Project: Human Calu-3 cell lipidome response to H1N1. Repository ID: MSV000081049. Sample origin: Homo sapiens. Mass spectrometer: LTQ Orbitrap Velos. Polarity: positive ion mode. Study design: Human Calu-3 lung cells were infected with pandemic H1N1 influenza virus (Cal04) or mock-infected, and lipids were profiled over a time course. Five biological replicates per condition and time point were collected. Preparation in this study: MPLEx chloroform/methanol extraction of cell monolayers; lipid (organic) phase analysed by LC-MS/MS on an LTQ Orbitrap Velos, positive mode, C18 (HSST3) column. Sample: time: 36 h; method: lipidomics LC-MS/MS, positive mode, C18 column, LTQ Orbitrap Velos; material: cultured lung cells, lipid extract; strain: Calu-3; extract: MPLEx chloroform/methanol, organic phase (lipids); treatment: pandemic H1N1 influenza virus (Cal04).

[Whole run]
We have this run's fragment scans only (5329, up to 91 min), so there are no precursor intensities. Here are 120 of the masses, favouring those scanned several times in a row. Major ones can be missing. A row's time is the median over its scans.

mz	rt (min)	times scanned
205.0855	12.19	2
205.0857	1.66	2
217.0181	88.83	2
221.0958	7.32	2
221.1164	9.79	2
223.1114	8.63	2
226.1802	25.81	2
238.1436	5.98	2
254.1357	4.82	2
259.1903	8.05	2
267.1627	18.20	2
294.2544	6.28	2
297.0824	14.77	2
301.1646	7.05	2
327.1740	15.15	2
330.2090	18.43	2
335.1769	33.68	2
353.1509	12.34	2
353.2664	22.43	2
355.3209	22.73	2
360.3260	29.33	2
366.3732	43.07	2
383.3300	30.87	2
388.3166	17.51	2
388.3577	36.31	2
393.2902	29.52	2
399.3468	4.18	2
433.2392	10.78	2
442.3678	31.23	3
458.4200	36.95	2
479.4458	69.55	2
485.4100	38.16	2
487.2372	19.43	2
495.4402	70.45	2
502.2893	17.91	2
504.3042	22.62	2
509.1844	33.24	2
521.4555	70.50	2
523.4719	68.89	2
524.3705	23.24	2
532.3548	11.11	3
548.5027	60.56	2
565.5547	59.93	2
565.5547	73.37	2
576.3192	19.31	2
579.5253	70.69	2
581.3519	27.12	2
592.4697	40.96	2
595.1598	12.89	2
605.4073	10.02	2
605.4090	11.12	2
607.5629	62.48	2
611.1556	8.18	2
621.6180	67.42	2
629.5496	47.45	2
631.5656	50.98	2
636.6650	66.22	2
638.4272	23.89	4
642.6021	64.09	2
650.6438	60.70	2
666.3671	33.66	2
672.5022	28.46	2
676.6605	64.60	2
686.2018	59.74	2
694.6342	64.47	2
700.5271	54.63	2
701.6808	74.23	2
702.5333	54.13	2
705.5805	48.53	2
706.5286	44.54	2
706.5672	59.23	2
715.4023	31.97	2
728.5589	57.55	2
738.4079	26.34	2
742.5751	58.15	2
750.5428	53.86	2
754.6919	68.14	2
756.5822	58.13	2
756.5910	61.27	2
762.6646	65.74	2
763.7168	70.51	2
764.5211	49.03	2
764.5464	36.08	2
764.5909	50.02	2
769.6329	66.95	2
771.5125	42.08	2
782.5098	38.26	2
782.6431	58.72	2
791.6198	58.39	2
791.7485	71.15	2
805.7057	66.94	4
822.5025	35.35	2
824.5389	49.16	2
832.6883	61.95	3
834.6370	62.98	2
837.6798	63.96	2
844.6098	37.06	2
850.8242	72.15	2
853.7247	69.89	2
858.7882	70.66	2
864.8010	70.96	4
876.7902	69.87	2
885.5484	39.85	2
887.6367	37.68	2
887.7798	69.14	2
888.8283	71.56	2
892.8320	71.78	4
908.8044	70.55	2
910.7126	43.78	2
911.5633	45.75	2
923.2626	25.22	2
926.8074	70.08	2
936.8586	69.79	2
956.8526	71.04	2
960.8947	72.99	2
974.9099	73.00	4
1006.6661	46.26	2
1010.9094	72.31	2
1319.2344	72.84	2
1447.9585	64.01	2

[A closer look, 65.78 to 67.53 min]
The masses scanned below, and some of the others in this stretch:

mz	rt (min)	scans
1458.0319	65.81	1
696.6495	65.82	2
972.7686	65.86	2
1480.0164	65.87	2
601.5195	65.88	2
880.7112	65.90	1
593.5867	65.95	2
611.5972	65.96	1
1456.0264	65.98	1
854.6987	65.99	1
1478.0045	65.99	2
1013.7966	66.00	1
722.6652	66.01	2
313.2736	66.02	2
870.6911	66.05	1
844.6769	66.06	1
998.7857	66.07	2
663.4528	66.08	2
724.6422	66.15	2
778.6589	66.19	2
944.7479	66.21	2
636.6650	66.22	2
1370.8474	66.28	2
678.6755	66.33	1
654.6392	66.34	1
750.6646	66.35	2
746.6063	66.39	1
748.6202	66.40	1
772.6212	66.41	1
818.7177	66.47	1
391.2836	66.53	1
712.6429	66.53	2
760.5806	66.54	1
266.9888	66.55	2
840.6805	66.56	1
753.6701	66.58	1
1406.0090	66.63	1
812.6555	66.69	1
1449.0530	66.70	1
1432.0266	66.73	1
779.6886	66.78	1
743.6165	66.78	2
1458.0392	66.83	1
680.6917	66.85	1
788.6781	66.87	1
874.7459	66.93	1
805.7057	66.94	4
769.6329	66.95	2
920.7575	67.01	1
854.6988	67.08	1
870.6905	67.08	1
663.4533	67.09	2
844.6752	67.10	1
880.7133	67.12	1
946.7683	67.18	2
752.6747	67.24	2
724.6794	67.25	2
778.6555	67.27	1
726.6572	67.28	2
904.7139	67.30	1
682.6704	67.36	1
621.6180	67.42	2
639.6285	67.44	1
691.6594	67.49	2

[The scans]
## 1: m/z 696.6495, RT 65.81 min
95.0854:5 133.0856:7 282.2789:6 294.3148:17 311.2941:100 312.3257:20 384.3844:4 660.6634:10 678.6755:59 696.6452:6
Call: Composition C43H86NO5+; not identified further.
Peak formulas, by exact mass: 95.0854 C7H11+; 282.2789 C18H36NO+; 294.3148 C20H40N+; 311.2941 C20H39O2+; 312.3257 C20H42NO+; 384.3844 C24H50NO2+; 696.6452 precursor

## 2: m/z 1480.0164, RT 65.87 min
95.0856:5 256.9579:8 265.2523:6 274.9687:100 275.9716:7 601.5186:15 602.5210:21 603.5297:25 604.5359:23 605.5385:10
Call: Best ion formula, uncertain: C81H148NaO17P2+. What was isolated is the M+2 isotope of that ion.

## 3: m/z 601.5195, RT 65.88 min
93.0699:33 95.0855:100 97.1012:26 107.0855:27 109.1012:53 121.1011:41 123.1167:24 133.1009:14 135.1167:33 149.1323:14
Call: C39H69O4+; most likely C39H70O5 as [M+H-H2O]+. No structure assigned.
Peak formulas, by exact mass: 93.0699 C7H9+; 95.0855 C7H11+; 97.1012 C7H13+; 107.0855 C8H11+; 109.1012 C8H13+; 121.1011 C9H13+; 123.1167 C9H15+; 133.1009 C10H13+; 135.1167 C10H15+; 149.1323 C11H17+

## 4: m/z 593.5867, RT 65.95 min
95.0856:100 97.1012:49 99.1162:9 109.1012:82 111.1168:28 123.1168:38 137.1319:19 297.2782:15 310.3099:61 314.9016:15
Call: Small ions: 137.1319 C10H17+, 123.1168 C9H15+, 111.1168 C8H15+, 109.1012 C8H13+, 99.1162 C7H15+, 97.1012 C7H13+, 95.0856 C7H11+.

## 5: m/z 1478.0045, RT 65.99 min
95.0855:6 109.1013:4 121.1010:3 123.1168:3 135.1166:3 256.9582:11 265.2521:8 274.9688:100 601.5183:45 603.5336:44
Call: A weak lead: CL 72:5, C81H148O17P2, [M+Na]+.
Peak formulas, by exact mass: 95.0855 C7H11+; 109.1013 C8H13+; 256.9582 C3H8NaO8P2+; 265.2521 C18H33O+; 274.9688 C3H10NaO9P2+

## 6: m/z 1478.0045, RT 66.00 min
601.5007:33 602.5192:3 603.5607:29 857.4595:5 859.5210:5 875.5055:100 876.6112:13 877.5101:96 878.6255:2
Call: Best ion formula, uncertain: C81H148NaO17P2+. This scan alone may not settle the call. Much of the strong signal is not assigned to this ion.

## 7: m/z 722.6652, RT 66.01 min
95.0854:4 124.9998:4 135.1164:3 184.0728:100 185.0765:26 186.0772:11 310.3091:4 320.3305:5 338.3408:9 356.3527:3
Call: Lipid DG 42:2 (C45H84O5, [M+NH4]+), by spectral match.
Peak formulas, by exact mass: 95.0854 C7H11+; 135.1164 C10H15+; 310.3091 C20H40NO+; 320.3305 C22H42N+; 338.3408 C22H44NO+; 356.3527 C22H46NO2+

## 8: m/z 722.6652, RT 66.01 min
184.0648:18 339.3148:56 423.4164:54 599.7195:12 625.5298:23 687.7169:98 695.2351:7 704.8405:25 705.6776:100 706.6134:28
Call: Best ion formula, uncertain: C45H88NO5+. Much of the strong signal is not assigned to this ion.

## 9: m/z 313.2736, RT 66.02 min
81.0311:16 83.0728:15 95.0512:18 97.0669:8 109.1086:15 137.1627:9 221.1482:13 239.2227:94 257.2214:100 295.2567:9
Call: Composition C19H37O3+; not identified further. This scan alone may not settle the call. Much of the strong signal is not assigned to this ion.

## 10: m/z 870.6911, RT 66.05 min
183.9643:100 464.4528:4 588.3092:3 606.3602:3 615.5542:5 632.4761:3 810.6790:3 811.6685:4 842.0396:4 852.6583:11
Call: A weak lead: PC 42:2, C50H96NO8P, [M+H]+. This scan alone may not settle the call.
Peak formulas, by exact mass: 183.9643 C2H3NO7P+; 852.6583 C50H93O8P+•

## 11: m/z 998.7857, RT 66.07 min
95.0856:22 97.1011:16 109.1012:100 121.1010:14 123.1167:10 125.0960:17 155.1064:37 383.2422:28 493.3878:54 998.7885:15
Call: Small ions: 125.0960 C8H13O+, 123.1167 C9H15+, 121.1010 C9H13+, 109.1012 C8H13+, 97.1011 C7H13+, 95.0856 C7H11+.

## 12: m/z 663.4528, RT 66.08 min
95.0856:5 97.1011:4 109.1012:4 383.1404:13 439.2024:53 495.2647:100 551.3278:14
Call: [M+H]+ of C42H63O4P; probably Tris(2,4-di-tert-butylphenyl)phosphate, CC(C)(C)c1ccc(OP(=O)(Oc2ccc(C(C)(C)C)cc2C(C)(C)C)Oc2ccc(C(C)(C)C)cc2C(C)(C)C)c(C(C)(C)C)c1 or a near isomer.
Chance of each structure for C42H63O4P [M+H]+: Tris(2,4-di-tert-butylphenyl)phosphate, CC(C)(C)c1ccc(OP(=O)(Oc2ccc(C(C)(C)C)cc2C(C)(C)C)Oc2ccc(C(C)(C)C)cc2C(C)(C)C)c(C(C)(C)C)c1, p=43%; tris(3,5-ditert-butylphenyl) phosphate, CC(C)(C)c1cc(OP(=O)(Oc2cc(C(C)(C)C)cc(C(C)(C)C)c2)Oc2cc(C(C)(C)C)cc(C(C)(C)C)c2)cc(C(C)(C)C)c1, p=3%; not listed, p=54%
Peak formulas, by exact mass: 95.0856 C7H11+; 383.1404 C22H24O4P+; 439.2024 C26H32O4P+; 495.2647 C30H40O4P+; 551.3278 C34H48O4P+

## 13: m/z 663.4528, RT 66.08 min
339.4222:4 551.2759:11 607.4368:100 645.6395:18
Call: Composition C42H64O4P+; not identified further. This scan alone may not settle the call. Much of the strong signal is not assigned to this ion.

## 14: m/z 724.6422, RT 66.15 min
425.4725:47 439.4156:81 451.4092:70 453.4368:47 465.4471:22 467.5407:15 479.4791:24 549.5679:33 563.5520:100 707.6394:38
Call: Composition C44H86NO6+; not identified further. This scan alone may not settle the call.
Peak formulas, by exact mass: 425.4725 C29H61O+; 439.4156 C28H55O3+; 563.5520 C41H71+

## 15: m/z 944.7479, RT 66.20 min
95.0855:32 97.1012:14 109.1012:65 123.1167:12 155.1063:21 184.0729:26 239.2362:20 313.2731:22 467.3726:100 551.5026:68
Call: Small ions: 123.1167 C9H15+, 109.1012 C8H13+, 97.1012 C7H13+, 95.0855 C7H11+.

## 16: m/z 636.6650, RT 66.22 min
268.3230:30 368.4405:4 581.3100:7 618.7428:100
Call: Composition C42H86NO2+; not identified further. This scan alone may not settle the call. Much of the strong signal is not assigned to this ion.

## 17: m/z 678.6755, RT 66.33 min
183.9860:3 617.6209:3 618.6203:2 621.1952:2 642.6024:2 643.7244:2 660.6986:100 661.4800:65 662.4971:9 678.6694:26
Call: Best ion formula, uncertain: C44H88NO3+. Another ion of the same compound would help confirm this. Much of the strong signal is not assigned to this ion.

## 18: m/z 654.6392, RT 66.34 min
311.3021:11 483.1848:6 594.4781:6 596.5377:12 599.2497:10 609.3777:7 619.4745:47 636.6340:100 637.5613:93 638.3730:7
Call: Best ion formula, uncertain: C41H84NO4+.

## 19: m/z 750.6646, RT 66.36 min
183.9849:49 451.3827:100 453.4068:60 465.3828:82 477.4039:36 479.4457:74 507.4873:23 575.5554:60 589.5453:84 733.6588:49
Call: Best ion formula, uncertain: C46H88NO6+. This scan alone may not settle the call.

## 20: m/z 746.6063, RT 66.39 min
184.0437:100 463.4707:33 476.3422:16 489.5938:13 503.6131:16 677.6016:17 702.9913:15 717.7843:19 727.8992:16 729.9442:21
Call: Best ion formula, uncertain: C42H85NO7P+.

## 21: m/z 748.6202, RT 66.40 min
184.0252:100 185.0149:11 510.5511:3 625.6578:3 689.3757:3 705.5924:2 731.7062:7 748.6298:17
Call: Best ion formula, uncertain: C42H87NO7P+. This scan alone may not settle the call.

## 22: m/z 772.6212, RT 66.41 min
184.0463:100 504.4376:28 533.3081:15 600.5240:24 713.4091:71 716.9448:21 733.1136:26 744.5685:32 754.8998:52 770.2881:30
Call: Best ion formula, uncertain: C44H87NO7P+.

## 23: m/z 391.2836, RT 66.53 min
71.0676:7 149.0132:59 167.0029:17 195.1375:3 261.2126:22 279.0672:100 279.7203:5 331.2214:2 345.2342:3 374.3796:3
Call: Best ion formula, uncertain: C24H39O4+. This scan alone may not settle the call. Much of the strong signal is not assigned to this ion.

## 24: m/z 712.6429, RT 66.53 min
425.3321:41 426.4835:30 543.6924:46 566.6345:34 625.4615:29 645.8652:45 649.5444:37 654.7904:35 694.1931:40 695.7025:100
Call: Composition C43H86NO6+; not identified further. This scan alone may not settle the call.

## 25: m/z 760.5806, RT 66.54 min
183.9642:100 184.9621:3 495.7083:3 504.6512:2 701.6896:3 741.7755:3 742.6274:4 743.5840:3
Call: A weak lead: PC 34:1, C42H82NO8P, [M+H]+.
Peak formulas, by exact mass: 183.9642 C2H3NO7P+

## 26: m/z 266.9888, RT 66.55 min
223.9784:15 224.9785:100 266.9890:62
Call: Reads as inorganic or metal-containing ion.

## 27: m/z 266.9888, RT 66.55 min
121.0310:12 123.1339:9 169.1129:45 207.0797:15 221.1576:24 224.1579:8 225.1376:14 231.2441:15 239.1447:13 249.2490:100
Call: Reads as inorganic or metal-containing ion. This scan alone may not settle the call.

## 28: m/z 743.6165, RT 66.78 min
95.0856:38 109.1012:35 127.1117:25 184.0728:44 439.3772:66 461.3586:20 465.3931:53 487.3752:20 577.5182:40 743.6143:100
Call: Small ions: 127.1117 C8H15O+, 109.1012 C8H13+, 95.0856 C7H11+.

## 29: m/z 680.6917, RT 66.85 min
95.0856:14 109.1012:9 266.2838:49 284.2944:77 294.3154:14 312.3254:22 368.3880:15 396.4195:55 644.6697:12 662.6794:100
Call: Likely the lipid Cer 44:0;O2 (C44H89NO3, [M+H]+).
Peak formulas, by exact mass: 95.0856 C7H11+; 109.1012 C8H13+; 266.2838 C18H36N+; 284.2944 C18H38NO+; 294.3154 C20H40N+; 312.3254 C20H42NO+; 368.3880 C24H50NO+; 396.4195 C26H54NO+; 644.6697 C44H86NO+ (loss of 2 H2O); 662.6794 C44H88NO2+ (loss of H2O)

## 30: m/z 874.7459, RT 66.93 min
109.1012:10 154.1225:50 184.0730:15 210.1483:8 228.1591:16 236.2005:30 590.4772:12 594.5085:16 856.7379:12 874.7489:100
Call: Neutral losses: H2O to 856.7379. Small ions: 154.1225 C9H16NO+, 109.1012 C8H13+.

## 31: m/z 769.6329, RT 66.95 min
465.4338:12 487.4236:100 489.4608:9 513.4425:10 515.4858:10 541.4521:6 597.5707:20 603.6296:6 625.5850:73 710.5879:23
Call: Best ion formula, uncertain: C47H86NaO6+. This scan alone may not settle the call.

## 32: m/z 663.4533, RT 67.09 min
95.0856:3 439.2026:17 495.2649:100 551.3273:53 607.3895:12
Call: [M+H]+ of C42H63O4P, probably Tris(2,4-di-tert-butylphenyl)phosphate, CC(C)(C)c1ccc(OP(=O)(Oc2ccc(C(C)(C)C)cc2C(C)(C)C)Oc2ccc(C(C)(C)C)cc2C(C)(C)C)c(C(C)(C)C)c1.
Chance of each structure for C42H63O4P [M+H]+: Tris(2,4-di-tert-butylphenyl)phosphate, CC(C)(C)c1ccc(OP(=O)(Oc2ccc(C(C)(C)C)cc2C(C)(C)C)Oc2ccc(C(C)(C)C)cc2C(C)(C)C)c(C(C)(C)C)c1, p=80%; tris(3,5-ditert-butylphenyl) phosphate, CC(C)(C)c1cc(OP(=O)(Oc2cc(C(C)(C)C)cc(C(C)(C)C)c2)Oc2cc(C(C)(C)C)cc(C(C)(C)C)c2)cc(C(C)(C)C)c1, p=4%; not listed, p=16%
Peak formulas, by exact mass: 439.2026 C26H32O4P+; 495.2649 C30H40O4P+; 551.3273 C34H48O4P+; 607.3895 C38H56O4P+ (loss of C4H8)

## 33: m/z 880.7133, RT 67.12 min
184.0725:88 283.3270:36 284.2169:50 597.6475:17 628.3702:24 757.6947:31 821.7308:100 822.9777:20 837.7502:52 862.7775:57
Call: [M+H]+ of PC O-44:4, C52H98NO7P (rule-based lipid annotation).
Peak formulas, by exact mass: 184.0725 C5H15NO4P+

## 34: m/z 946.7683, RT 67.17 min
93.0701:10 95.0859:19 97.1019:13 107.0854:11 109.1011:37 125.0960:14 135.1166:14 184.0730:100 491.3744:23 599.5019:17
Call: Small ions: 135.1166 C10H15+, 125.0960 C8H13O+, 109.1011 C8H13+, 107.0854 C8H11+, 97.1019 C7H13+, 95.0859 C7H11+, 93.0701 C7H9+.

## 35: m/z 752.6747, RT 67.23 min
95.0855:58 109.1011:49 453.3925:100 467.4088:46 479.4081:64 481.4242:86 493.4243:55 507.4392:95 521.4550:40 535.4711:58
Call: Lipid: TG 43:1 (C46H86O6, [M+NH4]+).
Peak formulas, by exact mass: 95.0855 C7H11+; 109.1011 C8H13+; 453.3925 C28H53O4+; 467.4088 C29H55O4+; 479.4081 C30H55O4+; 481.4242 C30H57O4+; 493.4243 C31H57O4+; 507.4392 C32H59O4+; 521.4550 C33H61O4+; 535.4711 C34H63O4+

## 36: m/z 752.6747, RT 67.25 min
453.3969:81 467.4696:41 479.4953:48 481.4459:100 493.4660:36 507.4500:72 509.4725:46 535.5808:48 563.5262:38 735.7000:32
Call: Best ion formula, uncertain: C46H90NO6+.

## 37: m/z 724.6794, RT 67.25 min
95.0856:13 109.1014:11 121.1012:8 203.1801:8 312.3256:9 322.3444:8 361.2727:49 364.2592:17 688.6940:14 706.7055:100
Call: Best ion formula, uncertain: C45H90NO5+. This scan alone may not settle the call. Much of the strong signal is not assigned to this ion.

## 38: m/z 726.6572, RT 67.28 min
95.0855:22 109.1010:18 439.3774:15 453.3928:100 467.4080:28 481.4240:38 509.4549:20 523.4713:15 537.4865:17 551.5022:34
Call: [M+NH4]+ of TG 41:0, C44H84O6 (rule-based lipid annotation).
Peak formulas, by exact mass: 95.0855 C7H11+; 109.1010 C8H13+; 439.3774 C27H51O4+; 453.3928 C28H53O4+; 467.4080 C29H55O4+; 481.4240 C30H57O4+; 509.4549 C32H61O4+; 523.4713 C33H63O4+; 537.4865 C34H65O4+; 551.5022 C35H67O4+

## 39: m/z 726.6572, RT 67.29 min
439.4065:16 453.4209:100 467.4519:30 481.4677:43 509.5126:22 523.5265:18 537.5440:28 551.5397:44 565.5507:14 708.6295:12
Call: Composition C44H88NO6+; not identified further. This scan alone may not settle the call.

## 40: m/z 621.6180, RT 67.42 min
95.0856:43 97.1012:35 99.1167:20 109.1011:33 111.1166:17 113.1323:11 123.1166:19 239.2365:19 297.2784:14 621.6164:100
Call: Tentative formulas, best first: C41H81O3+, score 0.81. If right, neutral C41H80O3, [M+H]+. Assuming C41H81O3+: fragment formulas: 297.2784 C19H37O2+, 239.2365 C16H31O+, 123.1166 C9H15+, 113.1323 C8H17+, 111.1166 C8H15+, 109.1011 C8H13+, 99.1167 C7H15+, 97.1012 C7H13+, 95.0856 C7H11+.

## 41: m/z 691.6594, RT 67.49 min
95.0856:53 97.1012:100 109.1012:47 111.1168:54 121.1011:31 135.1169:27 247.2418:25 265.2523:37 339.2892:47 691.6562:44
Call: Best ion formula, uncertain: C45H87O4+.
Peak formulas, by exact mass: 95.0856 C7H11+; 97.1012 C7H13+; 109.1012 C8H13+; 111.1168 C8H15+; 121.1011 C9H13+; 135.1169 C10H15+; 247.2418 C18H31+; 265.2523 C18H33O+; 339.2892 C21H39O3+; 691.6562 precursor

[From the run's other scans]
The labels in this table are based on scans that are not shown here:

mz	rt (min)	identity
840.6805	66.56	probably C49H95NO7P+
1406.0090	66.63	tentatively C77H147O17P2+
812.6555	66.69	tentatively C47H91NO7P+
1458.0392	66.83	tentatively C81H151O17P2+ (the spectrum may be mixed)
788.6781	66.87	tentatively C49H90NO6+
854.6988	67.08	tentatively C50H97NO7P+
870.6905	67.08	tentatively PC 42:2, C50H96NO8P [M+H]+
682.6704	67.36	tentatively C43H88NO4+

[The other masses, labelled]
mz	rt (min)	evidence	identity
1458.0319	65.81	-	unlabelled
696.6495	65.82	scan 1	C43H86NO5+
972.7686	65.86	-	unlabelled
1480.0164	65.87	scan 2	perhaps an isotope peak of C81H148NaO17P2+
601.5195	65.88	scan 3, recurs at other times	probably C39H70O5 [M+H-H2O]+ (perhaps background, or a peak's tail)
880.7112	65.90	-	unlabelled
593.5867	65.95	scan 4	unlabelled
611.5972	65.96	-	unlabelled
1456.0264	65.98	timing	probably [M+H]+ of the molecule that gives 1478.0045 (tentatively CL 72:5)
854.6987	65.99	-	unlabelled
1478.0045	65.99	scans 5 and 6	tentatively CL 72:5, C81H148O17P2 [M+Na]+
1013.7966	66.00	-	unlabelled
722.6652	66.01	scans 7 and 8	putatively DG 42:2, C45H84O5 [M+NH4]+
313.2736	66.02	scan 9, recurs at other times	probably C19H37O3+ (the spectrum may be mixed) (perhaps background, or a peak's tail)
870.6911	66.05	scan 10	tentatively PC 42:2, C50H96NO8P [M+H]+
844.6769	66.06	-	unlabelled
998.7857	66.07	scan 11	unlabelled
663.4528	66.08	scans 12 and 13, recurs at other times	likely Tris(2,4-di-tert-butylphenyl)phosphate or an isomer, C42H63O4P [M+H]+, usually a lab contaminant (perhaps background, or a peak's tail)
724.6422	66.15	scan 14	probably C44H86NO6+
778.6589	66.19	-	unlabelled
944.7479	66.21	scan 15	unlabelled
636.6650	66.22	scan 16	probably C42H86NO2+ (the spectrum may be mixed)
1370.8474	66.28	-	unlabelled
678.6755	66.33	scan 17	tentatively C44H88NO3+ (the spectrum may be mixed)
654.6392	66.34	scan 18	tentatively C41H84NO4+
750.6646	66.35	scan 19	tentatively C46H88NO6+
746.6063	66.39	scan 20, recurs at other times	tentatively C42H85NO7P+ (perhaps background, or a peak's tail)
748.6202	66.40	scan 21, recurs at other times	tentatively C42H87NO7P+ (perhaps background, or a peak's tail)
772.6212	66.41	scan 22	tentatively C44H87NO7P+
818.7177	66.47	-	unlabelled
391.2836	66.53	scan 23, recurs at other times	tentatively C24H39O4+ (the spectrum may be mixed) (perhaps background, or a peak's tail)
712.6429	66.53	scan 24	probably C43H86NO6+
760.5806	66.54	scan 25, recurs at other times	tentatively PC 34:1, C42H82NO8P [M+H]+ (perhaps background, or a peak's tail)
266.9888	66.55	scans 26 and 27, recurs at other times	probably an inorganic or metal-containing ion (perhaps background, or a peak's tail)
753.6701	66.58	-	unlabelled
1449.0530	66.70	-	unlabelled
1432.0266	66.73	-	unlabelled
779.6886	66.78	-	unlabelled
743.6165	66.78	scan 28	unlabelled
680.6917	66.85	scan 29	likely Cer 44:0;O2, C44H89NO3 [M+H]+
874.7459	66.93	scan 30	unlabelled
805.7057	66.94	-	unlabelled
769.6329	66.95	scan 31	tentatively C47H86NaO6+
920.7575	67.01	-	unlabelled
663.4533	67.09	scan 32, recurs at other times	likely Tris(2,4-di-tert-butylphenyl)phosphate, C42H63O4P [M+H]+, usually a lab contaminant (perhaps background, or a peak's tail)
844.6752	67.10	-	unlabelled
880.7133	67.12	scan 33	PC O-44:4, C52H98NO7P [M+H]+
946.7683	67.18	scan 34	unlabelled
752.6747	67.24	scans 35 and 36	TG 43:1, C46H86O6 [M+NH4]+
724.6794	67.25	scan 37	tentatively C45H90NO5+ (the spectrum may be mixed)
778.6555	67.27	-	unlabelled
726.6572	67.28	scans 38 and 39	TG 41:0, C44H84O6 [M+NH4]+
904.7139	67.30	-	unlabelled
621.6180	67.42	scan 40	unlabelled
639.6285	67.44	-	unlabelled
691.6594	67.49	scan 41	tentatively C45H87O4+

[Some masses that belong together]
- At 65.99 min, 2 masses probably come from one molecule, tentatively CL 72:5 (C81H148O17P2): 1478.0045 [M+Na]+ and 1456.0264 [M+H]+.